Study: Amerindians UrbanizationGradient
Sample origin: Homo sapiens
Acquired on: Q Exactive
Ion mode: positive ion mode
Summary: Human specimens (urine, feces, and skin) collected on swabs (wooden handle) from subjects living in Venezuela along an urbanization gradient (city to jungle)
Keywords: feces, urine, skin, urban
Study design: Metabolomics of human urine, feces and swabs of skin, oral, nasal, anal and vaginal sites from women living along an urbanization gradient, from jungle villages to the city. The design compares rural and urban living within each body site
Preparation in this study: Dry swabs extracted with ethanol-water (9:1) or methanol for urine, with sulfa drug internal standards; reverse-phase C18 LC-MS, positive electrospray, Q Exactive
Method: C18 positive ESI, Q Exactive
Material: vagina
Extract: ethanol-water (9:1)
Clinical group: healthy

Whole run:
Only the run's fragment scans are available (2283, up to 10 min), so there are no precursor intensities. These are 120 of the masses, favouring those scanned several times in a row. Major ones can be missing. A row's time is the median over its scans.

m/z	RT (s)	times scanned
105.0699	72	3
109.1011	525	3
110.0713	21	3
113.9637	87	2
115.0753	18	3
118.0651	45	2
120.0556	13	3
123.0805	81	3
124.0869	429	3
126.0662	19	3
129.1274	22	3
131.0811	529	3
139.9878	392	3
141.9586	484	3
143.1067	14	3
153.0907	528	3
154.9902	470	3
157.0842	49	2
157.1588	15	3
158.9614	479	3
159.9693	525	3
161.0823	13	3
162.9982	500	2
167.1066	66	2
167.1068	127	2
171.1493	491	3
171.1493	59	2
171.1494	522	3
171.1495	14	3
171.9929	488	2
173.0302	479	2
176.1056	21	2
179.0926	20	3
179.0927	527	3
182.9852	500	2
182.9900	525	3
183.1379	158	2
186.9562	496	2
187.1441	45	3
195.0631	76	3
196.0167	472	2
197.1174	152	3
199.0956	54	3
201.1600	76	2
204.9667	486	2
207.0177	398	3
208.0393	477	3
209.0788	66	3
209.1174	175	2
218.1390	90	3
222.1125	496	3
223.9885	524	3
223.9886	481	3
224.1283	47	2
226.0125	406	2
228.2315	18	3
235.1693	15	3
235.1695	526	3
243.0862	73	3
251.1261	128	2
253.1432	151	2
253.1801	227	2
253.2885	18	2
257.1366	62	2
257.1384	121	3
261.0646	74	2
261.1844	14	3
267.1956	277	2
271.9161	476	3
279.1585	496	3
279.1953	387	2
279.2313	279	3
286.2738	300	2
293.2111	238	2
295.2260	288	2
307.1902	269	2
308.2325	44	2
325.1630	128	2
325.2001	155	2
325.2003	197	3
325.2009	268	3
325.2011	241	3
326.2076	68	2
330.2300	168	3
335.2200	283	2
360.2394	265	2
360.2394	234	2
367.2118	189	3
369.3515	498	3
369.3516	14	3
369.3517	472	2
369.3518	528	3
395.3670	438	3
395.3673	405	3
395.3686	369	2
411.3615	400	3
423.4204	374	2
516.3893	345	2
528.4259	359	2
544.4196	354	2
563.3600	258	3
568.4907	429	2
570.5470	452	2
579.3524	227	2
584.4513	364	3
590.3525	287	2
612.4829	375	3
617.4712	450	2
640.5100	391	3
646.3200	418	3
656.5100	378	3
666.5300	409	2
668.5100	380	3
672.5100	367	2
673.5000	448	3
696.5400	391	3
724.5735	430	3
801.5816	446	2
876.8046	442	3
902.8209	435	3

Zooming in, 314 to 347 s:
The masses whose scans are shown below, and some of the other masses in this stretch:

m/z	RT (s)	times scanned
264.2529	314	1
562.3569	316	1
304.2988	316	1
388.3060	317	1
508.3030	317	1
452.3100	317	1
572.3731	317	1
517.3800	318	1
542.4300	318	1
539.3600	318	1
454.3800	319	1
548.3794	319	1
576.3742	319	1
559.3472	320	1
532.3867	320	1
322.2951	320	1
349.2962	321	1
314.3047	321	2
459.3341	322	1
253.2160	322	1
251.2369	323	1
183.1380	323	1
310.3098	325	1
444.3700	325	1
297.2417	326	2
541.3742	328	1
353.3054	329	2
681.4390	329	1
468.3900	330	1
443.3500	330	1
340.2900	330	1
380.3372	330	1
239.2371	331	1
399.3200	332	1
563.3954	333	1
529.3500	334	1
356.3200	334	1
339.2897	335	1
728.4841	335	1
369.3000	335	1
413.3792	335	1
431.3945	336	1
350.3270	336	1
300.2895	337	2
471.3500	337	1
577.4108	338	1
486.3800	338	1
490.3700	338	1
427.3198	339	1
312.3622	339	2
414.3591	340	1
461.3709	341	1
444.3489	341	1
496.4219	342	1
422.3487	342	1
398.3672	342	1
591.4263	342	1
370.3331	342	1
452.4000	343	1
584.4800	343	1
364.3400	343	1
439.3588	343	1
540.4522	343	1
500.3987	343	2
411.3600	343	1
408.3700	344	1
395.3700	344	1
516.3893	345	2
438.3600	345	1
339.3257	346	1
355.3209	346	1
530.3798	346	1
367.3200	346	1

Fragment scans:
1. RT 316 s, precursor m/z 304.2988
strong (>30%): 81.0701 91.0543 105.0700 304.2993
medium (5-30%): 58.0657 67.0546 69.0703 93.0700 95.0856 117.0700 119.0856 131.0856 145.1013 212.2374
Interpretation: Ion formula probably C21H38N+. This scan alone may not settle the call.
Assigned peaks:
- 58.0657 C3H8N+
- 67.0546 C5H7+
- 69.0703 C5H9+
- 81.0701 C6H9+
- 91.0543 C7H7+
- 93.0700 C7H9+
- 95.0856 C7H11+
- 105.0700 C8H9+
- 117.0700 C9H9+
- 119.0856 C9H11+
- 131.0856 C10H11+
- 145.1013 C11H13+
- 212.2374 C14H30N+ (C7H8 lost)
- 304.2993 C21H38N+ (precursor)

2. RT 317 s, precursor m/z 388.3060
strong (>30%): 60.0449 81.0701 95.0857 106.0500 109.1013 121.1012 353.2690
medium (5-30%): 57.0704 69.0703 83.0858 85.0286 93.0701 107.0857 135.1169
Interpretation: Ion formula probably C21H42NO5+.
Assigned peaks:
- 57.0704 C4H9+
- 60.0449 C2H6NO+
- 69.0703 C5H9+
- 81.0701 C6H9+
- 83.0858 C6H11+
- 85.0286 C4H5O2+
- 93.0701 C7H9+
- 95.0857 C7H11+
- 106.0500 C3H8NO3+
- 107.0857 C8H11+
- 109.1013 C8H13+
- 135.1169 C10H15+
- 353.2690 C21H37O4+ (H2O + NH3 lost)

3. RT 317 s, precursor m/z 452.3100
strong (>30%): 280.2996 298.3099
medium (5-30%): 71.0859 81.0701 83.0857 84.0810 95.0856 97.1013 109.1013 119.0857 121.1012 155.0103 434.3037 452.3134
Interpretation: Low-mass fragments fit 119.0857 C9H11+, 109.1013 C8H13+, 97.1013 C7H13+, 95.0856 C7H11+, 84.0810 C5H10N+, 83.0857 C6H11+, 81.0701 C6H9+, 71.0859 C5H11+. Formula: undetermined. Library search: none.

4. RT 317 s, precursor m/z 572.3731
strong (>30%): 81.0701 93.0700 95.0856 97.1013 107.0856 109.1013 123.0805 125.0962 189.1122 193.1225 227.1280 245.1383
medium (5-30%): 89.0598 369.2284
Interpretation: Ion formula probably C30H55NO7P+. This scan alone may not settle the call.
Assigned peaks:
- 81.0701 C6H9+
- 93.0700 C7H9+
- 95.0856 C7H11+
- 97.1013 C7H13+
- 107.0856 C8H11+
- 109.1013 C8H13+
- 189.1122 C9H17O4+
- 193.1225 C12H17O2+
- 227.1280 C12H19O4+

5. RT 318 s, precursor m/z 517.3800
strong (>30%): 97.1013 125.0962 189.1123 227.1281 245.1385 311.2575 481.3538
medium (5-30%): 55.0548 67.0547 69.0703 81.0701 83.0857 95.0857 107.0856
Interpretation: Low-mass fragments fit 107.0856 C8H11+, 97.1013 C7H13+, 95.0857 C7H11+, 83.0857 C6H11+, 81.0701 C6H9+, 69.0703 C5H9+, 67.0547 C5H7+, 55.0548 C4H7+. Formula: undetermined. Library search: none.

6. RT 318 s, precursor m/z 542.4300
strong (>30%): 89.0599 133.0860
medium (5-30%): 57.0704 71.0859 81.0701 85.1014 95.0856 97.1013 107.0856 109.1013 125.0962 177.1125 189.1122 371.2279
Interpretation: Tentatively CCCCCCCCCCCOCCOCCOCCOCCOCCOCCOCCOCCO or a related isomer (C27H56O9, [M+NH4]+).
Structure candidates for C27H56O9 [M+NH4]+, most likely first:
- CCCCCCCCCCCOCCOCCOCCOCCOCCOCCOCCOCCO (0.42)
- not listed (0.58)
Assigned peaks:
- 57.0704 C4H9+
- 71.0859 C5H11+
- 81.0701 C6H9+
- 85.1014 C6H13+
- 89.0599 C4H9O2+
- 95.0856 C7H11+
- 97.1013 C7H13+
- 107.0856 C8H11+
- 109.1013 C8H13+
- 177.1125 C8H17O4+
- 189.1122 C9H17O4+
- 371.2279 C16H35O9+

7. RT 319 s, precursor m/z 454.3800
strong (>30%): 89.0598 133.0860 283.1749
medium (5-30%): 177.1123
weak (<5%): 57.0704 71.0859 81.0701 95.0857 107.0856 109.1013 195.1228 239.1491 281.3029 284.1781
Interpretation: Low-mass fragments fit 89.0598 C4H9O2+. Formula: undetermined. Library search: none.

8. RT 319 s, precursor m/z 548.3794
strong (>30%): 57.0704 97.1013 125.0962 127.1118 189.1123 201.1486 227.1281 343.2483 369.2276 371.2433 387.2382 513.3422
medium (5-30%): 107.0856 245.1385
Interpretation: Ion formula probably C28H54NO9+.
Assigned peaks:
- 57.0704 C4H9+
- 97.1013 C7H13+
- 107.0856 C8H11+
- 127.1118 C8H15O+
- 189.1123 C9H17O4+
- 201.1486 C11H21O3+
- 227.1281 C12H19O4+
- 245.1385 C12H21O5+
- 343.2483 C19H35O5+
- 371.2433 C20H35O6+
- 387.2382 C20H35O7+
- 513.3422 C28H49O8+ (H2O + NH3 lost)

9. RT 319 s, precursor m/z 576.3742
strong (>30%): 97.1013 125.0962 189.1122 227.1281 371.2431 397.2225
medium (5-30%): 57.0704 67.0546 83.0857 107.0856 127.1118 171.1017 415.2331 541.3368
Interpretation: Ion formula probably C29H54NO10+.
Assigned peaks:
- 57.0704 C4H9+
- 67.0546 C5H7+
- 83.0857 C6H11+
- 97.1013 C7H13+
- 107.0856 C8H11+
- 127.1118 C8H15O+
- 171.1017 C9H15O3+
- 189.1122 C9H17O4+
- 227.1281 C12H19O4+
- 371.2431 C20H35O6+
- 415.2331 C21H35O8+
- 541.3368 C29H49O9+ (H2O + NH3 lost)

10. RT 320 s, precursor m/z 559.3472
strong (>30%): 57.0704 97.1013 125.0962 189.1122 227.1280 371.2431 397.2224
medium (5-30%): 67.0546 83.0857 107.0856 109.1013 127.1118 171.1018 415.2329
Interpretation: Ion formula probably C29H51O10+.
Assigned peaks:
- 57.0704 C4H9+
- 67.0546 C5H7+
- 83.0857 C6H11+
- 97.1013 C7H13+
- 107.0856 C8H11+
- 109.1013 C8H13+
- 127.1118 C8H15O+
- 171.1018 C9H15O3+
- 189.1122 C9H17O4+
- 227.1280 C12H19O4+
- 371.2431 C20H35O6+
- 397.2224 C21H33O7+
- 415.2329 C21H35O8+

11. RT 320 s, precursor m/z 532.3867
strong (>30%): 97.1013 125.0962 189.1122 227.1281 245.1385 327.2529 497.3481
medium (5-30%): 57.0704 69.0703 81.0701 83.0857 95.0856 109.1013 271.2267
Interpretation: Ion formula probably C28H54NO8+.
Assigned peaks:
- 57.0704 C4H9+
- 69.0703 C5H9+
- 81.0701 C6H9+
- 83.0857 C6H11+
- 95.0856 C7H11+
- 97.1013 C7H13+
- 109.1013 C8H13+
- 189.1122 C9H17O4+
- 227.1281 C12H19O4+
- 245.1385 C12H21O5+
- 271.2267 C16H31O3+
- 327.2529 C19H35O4+
- 497.3481 C28H49O7+ (H2O + NH3 lost)

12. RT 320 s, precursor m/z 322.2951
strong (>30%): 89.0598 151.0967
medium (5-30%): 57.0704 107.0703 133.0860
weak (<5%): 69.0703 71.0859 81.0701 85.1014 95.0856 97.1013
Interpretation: [M+NH4]+ of C17H36O4; probably 2-[2-(2-undecoxyethoxy)ethoxy]ethanol, CCCCCCCCCCCOCCOCCOCCO or a near isomer. Class: Organooxygen compounds.
Assigned peaks:
- 57.0704 C4H9+
- 71.0859 C5H11+
- 107.0703 C4H11O3+
- 151.0967 C6H15O4+

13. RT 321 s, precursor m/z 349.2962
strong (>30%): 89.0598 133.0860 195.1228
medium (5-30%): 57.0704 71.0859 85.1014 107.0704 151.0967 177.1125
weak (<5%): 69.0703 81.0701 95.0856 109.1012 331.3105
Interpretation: Tentatively 2-[2-[2-(2-undecoxyethoxy)ethoxy]ethoxy]ethanol, CCCCCCCCCCCOCCOCCOCCOCCO or a related isomer (C19H40O5, [M+H]+). Class: Organooxygen compounds.
Assigned peaks:
- 57.0704 C4H9+
- 71.0859 C5H11+
- 85.1014 C6H13+
- 95.0856 C7H11+
- 107.0704 C4H11O3+
- 151.0967 C6H15O4+
- 195.1228 C8H19O5+

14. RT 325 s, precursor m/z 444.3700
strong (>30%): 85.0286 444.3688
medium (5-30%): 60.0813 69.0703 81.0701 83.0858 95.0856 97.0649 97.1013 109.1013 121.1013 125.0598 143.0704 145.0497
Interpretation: Fragments are those of a acylcarnitine. Mass fits CAR 18:0;O, C25H49NO5, as [M+H]+. The places of the oxygens and of any double bond are not determined.
Assigned peaks:
- 60.0813 C3H10N+
- 69.0703 C5H9+
- 81.0701 C6H9+
- 83.0858 C6H11+
- 85.0286 C4H5O2+
- 95.0856 C7H11+
- 97.0649 C6H9O+
- 97.1013 C7H13+
- 109.1013 C8H13+
- 125.0598 C7H9O2+
- 143.0704 C7H11O3+
- 145.0497 C6H9O4+
- 444.3688 C25H50NO5+ (precursor)

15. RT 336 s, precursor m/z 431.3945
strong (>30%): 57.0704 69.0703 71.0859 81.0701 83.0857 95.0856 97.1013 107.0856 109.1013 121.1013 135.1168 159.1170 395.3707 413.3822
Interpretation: Low-mass fragments fit 159.1170 C12H15+, 135.1168 C10H15+, 109.1013 C8H13+, 107.0856 C8H11+, 97.1013 C7H13+, 95.0856 C7H11+, 83.0857 C6H11+, 81.0701 C6H9+, 71.0859 C5H11+, 69.0703 C5H9+, 57.0704 C4H9+. Tentative formulas, best first: C23H51N4O3+ 0.10. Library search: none.

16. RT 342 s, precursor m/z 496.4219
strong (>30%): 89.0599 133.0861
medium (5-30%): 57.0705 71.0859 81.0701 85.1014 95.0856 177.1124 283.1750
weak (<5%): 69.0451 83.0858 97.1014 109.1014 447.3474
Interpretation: Likely formula C26H54O7 ([M+NH4]+, ion C26H58NO7+).
Assigned peaks:
- 57.0705 C4H9+
- 71.0859 C5H11+
- 81.0701 C6H9+
- 83.0858 C6H11+
- 85.1014 C6H13+
- 95.0856 C7H11+
- 97.1014 C7H13+
- 109.1014 C8H13+
- 283.1750 C12H27O7+

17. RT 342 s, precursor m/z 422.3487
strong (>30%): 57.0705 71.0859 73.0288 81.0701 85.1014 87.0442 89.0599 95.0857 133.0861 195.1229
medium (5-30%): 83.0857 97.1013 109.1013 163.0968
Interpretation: Likely formula C22H44O6 ([M+NH4]+, ion C22H48NO6+). This scan alone may not settle the call.
Structure candidates for C22H44O6 [M+NH4]+, most likely first:
- CCCCCCCCCCCCCOCCOCCOCCOCCOC=O (in silico) (0.16)
- not listed (0.84)
Assigned peaks:
- 57.0705 C4H9+
- 71.0859 C5H11+
- 73.0288 C3H5O2+
- 81.0701 C6H9+
- 83.0857 C6H11+
- 85.1014 C6H13+
- 87.0442 C4H7O2+
- 95.0857 C7H11+
- 97.1013 C7H13+
- 109.1013 C8H13+
- 163.0968 C7H15O4+
- 195.1229 C8H19O5+

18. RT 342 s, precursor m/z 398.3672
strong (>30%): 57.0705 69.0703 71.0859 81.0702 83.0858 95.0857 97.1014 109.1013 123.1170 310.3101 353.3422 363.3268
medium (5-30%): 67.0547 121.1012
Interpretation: Low-mass fragments fit 123.1170 C9H15+, 109.1013 C8H13+, 97.1014 C7H13+, 95.0857 C7H11+, 83.0858 C6H11+, 81.0702 C6H9+, 71.0859 C5H11+, 69.0703 C5H9+, 67.0547 C5H7+, 57.0705 C4H9+. Formula: undetermined. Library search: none.

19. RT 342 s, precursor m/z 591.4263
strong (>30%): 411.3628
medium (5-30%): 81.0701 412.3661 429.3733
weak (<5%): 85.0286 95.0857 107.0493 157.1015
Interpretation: Tentatively CCC(CCC(C)C1CCC2C3C(=O)C=C4CC(OC5OC(CO)C(O)C(O)C5O)CCC4(C)C3CCC12C)C(C)C or a related isomer (C35H58O7, [M+H]+).
Assigned peaks:
- 81.0701 C6H9+
- 411.3628 C29H47O+
- 429.3733 C29H49O2+

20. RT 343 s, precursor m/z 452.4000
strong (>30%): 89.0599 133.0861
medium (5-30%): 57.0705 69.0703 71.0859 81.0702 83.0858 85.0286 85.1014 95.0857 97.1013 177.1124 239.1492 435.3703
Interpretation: Low-mass fragments fit 97.1013 C7H13+, 95.0857 C7H11+, 89.0599 C4H9O2+, 85.1014 C6H13+, 85.0286 C4H5O2+, 83.0858 C6H11+, 81.0702 C6H9+, 71.0859 C5H11+, 69.0703 C5H9+, 57.0705 C4H9+. Formula: undetermined. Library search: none.

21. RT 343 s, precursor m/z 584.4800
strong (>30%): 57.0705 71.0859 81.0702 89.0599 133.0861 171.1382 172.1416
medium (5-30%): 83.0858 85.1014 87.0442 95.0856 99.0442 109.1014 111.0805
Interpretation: Low-mass fragments fit 171.1382 C10H19O2+, 111.0805 C7H11O+, 109.1014 C8H13+, 99.0442 C5H7O2+, 95.0856 C7H11+, 89.0599 C4H9O2+, 87.0442 C4H7O2+, 85.1014 C6H13+, 83.0858 C6H11+, 81.0702 C6H9+, 71.0859 C5H11+, 57.0705 C4H9+. Formula: undetermined. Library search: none.

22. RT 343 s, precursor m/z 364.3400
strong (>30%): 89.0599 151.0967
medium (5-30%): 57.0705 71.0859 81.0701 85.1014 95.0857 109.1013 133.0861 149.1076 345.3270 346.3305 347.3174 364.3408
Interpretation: Tentatively 2-[2-(2-tetradecoxyethoxy)ethoxy]ethanol, CCCCCCCCCCCCCCOCCOCCOCCO or a related isomer (C20H42O4, [M+NH4]+). Class: Organooxygen compounds.
Assigned peaks:
- 57.0705 C4H9+
- 71.0859 C5H11+
- 81.0701 C6H9+
- 85.1014 C6H13+
- 95.0857 C7H11+
- 109.1013 C8H13+
- 151.0967 C6H15O4+
- 347.3174 C20H43O4+ (NH3 lost)
- 364.3408 C20H46NO4+ (precursor)

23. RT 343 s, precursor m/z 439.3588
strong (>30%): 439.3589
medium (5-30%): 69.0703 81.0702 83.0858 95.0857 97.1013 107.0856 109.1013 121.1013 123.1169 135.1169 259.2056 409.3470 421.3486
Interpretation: Ion formula probably C30H47O2+. This scan alone may not settle the call.
Assigned peaks:
- 69.0703 C5H9+
- 81.0702 C6H9+
- 83.0858 C6H11+
- 95.0857 C7H11+
- 97.1013 C7H13+
- 107.0856 C8H11+
- 109.1013 C8H13+
- 123.1169 C9H15+
- 135.1169 C10H15+
- 259.2056 C18H27O+
- 409.3470 C29H45O+ (CH2O lost)
- 421.3486 C30H45O+ (H2O lost)
- 439.3589 C30H47O2+ (precursor)

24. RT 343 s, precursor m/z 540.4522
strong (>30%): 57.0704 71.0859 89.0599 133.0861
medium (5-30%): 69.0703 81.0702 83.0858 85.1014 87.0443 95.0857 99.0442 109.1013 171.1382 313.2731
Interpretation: Low-mass fragments fit 171.1382 C10H19O2+, 109.1013 C8H13+, 99.0442 C5H7O2+, 95.0857 C7H11+, 89.0599 C4H9O2+, 87.0443 C4H7O2+, 85.1014 C6H13+, 83.0858 C6H11+, 81.0702 C6H9+, 71.0859 C5H11+, 69.0703 C5H9+, 57.0704 C4H9+. Formula: undetermined. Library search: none.

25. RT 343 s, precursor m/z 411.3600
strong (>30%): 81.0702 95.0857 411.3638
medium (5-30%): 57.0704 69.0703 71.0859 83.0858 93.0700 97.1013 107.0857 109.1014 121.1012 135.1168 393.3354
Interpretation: Likely formula C29H46O ([M+H]+, ion C29H47O+). Class: Steroids and steroid derivatives.
Structure candidates, most likely first:
- Stigmasta-3,5-dien-7-one, CCC(CCC(C)C1CCC2C3C(=O)C=C4C=CCCC4(C)C3CCC12C)C(C)C as [M+H]+ (0.32)
- CCC(CCC(C)C1CCC2C3C(=O)C=C4CC(O)CCC4(C)C3CCC12C)C(C)C as [M+H-H2O]+ (0.06)
- Stigmasta-4,6-dien-3-one, CCC(CCC(C)C1CCC2C3C=CC4=CC(=O)CCC4(C)C3CCC12C)C(C)C as [M+H]+ (0.04)
- not listed (0.58)
Assigned peaks:
- 57.0704 C4H9+
- 69.0703 C5H9+
- 71.0859 C5H11+
- 81.0702 C6H9+
- 83.0858 C6H11+
- 93.0700 C7H9+
- 95.0857 C7H11+
- 97.1013 C7H13+
- 107.0857 C8H11+
- 109.1014 C8H13+
- 135.1168 C10H15+
- 411.3638 C29H47O+ (precursor)

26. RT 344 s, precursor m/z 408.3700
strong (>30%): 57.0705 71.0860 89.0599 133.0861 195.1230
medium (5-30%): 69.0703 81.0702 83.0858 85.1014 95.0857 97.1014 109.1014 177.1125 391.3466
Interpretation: Tentatively 2-[2-[2-(2-tetradecoxyethoxy)ethoxy]ethoxy]ethanol, CCCCCCCCCCCCCCOCCOCCOCCOCCO or a related isomer (C22H46O5, [M+NH4]+).
Assigned peaks:
- 57.0705 C4H9+
- 69.0703 C5H9+
- 71.0860 C5H11+
- 81.0702 C6H9+
- 83.0858 C6H11+
- 85.1014 C6H13+
- 95.0857 C7H11+
- 97.1014 C7H13+
- 109.1014 C8H13+
- 195.1230 C8H19O5+

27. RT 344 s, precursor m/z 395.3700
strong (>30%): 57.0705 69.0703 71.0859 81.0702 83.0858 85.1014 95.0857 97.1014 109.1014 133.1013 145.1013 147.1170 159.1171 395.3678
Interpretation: Likely formula C29H50O2 ([M+H-2H2O]+, ion C29H47+).
Assigned peaks:
- 57.0705 C4H9+
- 69.0703 C5H9+
- 71.0859 C5H11+
- 81.0702 C6H9+
- 83.0858 C6H11+
- 85.1014 C6H13+
- 95.0857 C7H11+
- 97.1014 C7H13+
- 109.1014 C8H13+
- 145.1013 C11H13+
- 147.1170 C11H15+
- 159.1171 C12H15+
- 395.3678 C29H47+ (precursor)

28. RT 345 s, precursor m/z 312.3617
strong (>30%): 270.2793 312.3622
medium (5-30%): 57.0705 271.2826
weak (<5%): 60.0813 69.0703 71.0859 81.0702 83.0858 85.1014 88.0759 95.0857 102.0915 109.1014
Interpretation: Ion formula probably C21H46N+.

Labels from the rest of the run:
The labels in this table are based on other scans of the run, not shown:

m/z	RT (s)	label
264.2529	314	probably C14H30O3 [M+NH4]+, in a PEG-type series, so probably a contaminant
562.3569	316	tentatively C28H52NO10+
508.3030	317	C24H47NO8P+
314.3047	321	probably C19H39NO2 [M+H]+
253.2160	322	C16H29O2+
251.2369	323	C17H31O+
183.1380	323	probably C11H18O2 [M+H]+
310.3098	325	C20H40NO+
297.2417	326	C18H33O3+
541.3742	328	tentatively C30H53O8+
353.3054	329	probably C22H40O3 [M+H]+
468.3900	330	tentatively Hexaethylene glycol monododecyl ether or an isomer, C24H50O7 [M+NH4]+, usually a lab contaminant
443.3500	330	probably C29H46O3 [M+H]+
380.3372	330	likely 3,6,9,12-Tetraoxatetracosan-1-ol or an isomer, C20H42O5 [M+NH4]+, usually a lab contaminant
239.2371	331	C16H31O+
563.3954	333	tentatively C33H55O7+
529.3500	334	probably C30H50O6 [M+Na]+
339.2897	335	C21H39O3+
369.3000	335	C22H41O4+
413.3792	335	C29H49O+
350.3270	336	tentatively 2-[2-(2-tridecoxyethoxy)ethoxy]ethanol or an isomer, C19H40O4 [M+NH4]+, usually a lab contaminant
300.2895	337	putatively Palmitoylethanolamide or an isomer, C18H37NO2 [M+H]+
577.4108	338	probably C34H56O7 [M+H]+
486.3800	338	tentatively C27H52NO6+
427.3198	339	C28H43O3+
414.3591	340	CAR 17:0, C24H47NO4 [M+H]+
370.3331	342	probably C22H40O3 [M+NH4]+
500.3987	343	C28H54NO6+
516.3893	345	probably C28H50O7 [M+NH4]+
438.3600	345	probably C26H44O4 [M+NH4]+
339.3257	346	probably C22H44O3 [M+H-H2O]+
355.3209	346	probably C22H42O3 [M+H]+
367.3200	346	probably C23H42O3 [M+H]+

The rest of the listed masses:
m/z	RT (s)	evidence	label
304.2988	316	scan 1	tentatively C21H38N+
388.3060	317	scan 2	tentatively C21H42NO5+
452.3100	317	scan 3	unassigned
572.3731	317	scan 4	tentatively C30H55NO7P+
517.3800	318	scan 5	unassigned
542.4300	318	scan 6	tentatively CCCCCCCCCCCOCCOCCOCCOCCOCCOCCOCCOCCO or an isomer, C27H56O9 [M+NH4]+, usually a lab contaminant
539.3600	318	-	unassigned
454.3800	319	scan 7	unassigned
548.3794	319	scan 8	tentatively C28H54NO9+
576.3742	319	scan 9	tentatively C29H54NO10+
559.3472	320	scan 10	tentatively C29H51O10+
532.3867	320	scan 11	tentatively C28H54NO8+
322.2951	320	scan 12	likely 2-[2-(2-undecoxyethoxy)ethoxy]ethanol or an isomer, C17H36O4 [M+NH4]+, usually a lab contaminant
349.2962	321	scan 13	tentatively 2-[2-[2-(2-undecoxyethoxy)ethoxy]ethoxy]ethanol or an isomer, C19H40O5 [M+H]+, usually a lab contaminant
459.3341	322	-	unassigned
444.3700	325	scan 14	CAR 18:0;O, C25H49NO5 [M+H]+
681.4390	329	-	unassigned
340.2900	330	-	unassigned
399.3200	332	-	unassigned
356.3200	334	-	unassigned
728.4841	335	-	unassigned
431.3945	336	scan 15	unassigned
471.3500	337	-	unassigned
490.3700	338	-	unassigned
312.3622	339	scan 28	tentatively C21H46N+
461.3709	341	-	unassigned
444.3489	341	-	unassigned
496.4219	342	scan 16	probably C26H54O7 [M+NH4]+
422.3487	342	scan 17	probably C22H44O6 [M+NH4]+
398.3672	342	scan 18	unassigned
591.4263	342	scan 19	tentatively CCC(CCC(C)C1CCC2C3C(=O)C=C4CC(OC5OC(CO)C(O)C(O)C5O)CCC4(C)C3CCC12C)C(C)C or an isomer, C35H58O7 [M+H]+
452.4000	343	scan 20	unassigned
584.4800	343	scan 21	unassigned
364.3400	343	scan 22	tentatively 2-[2-(2-tetradecoxyethoxy)ethoxy]ethanol or an isomer, C20H42O4 [M+NH4]+, usually a lab contaminant
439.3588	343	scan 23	tentatively C30H47O2+
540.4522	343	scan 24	unassigned
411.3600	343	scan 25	probably C29H46O [M+H]+
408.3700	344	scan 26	tentatively 2-[2-[2-(2-tetradecoxyethoxy)ethoxy]ethoxy]ethanol or an isomer, C22H46O5 [M+NH4]+, usually a lab contaminant
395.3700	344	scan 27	probably C29H50O2 [M+H-2H2O]+
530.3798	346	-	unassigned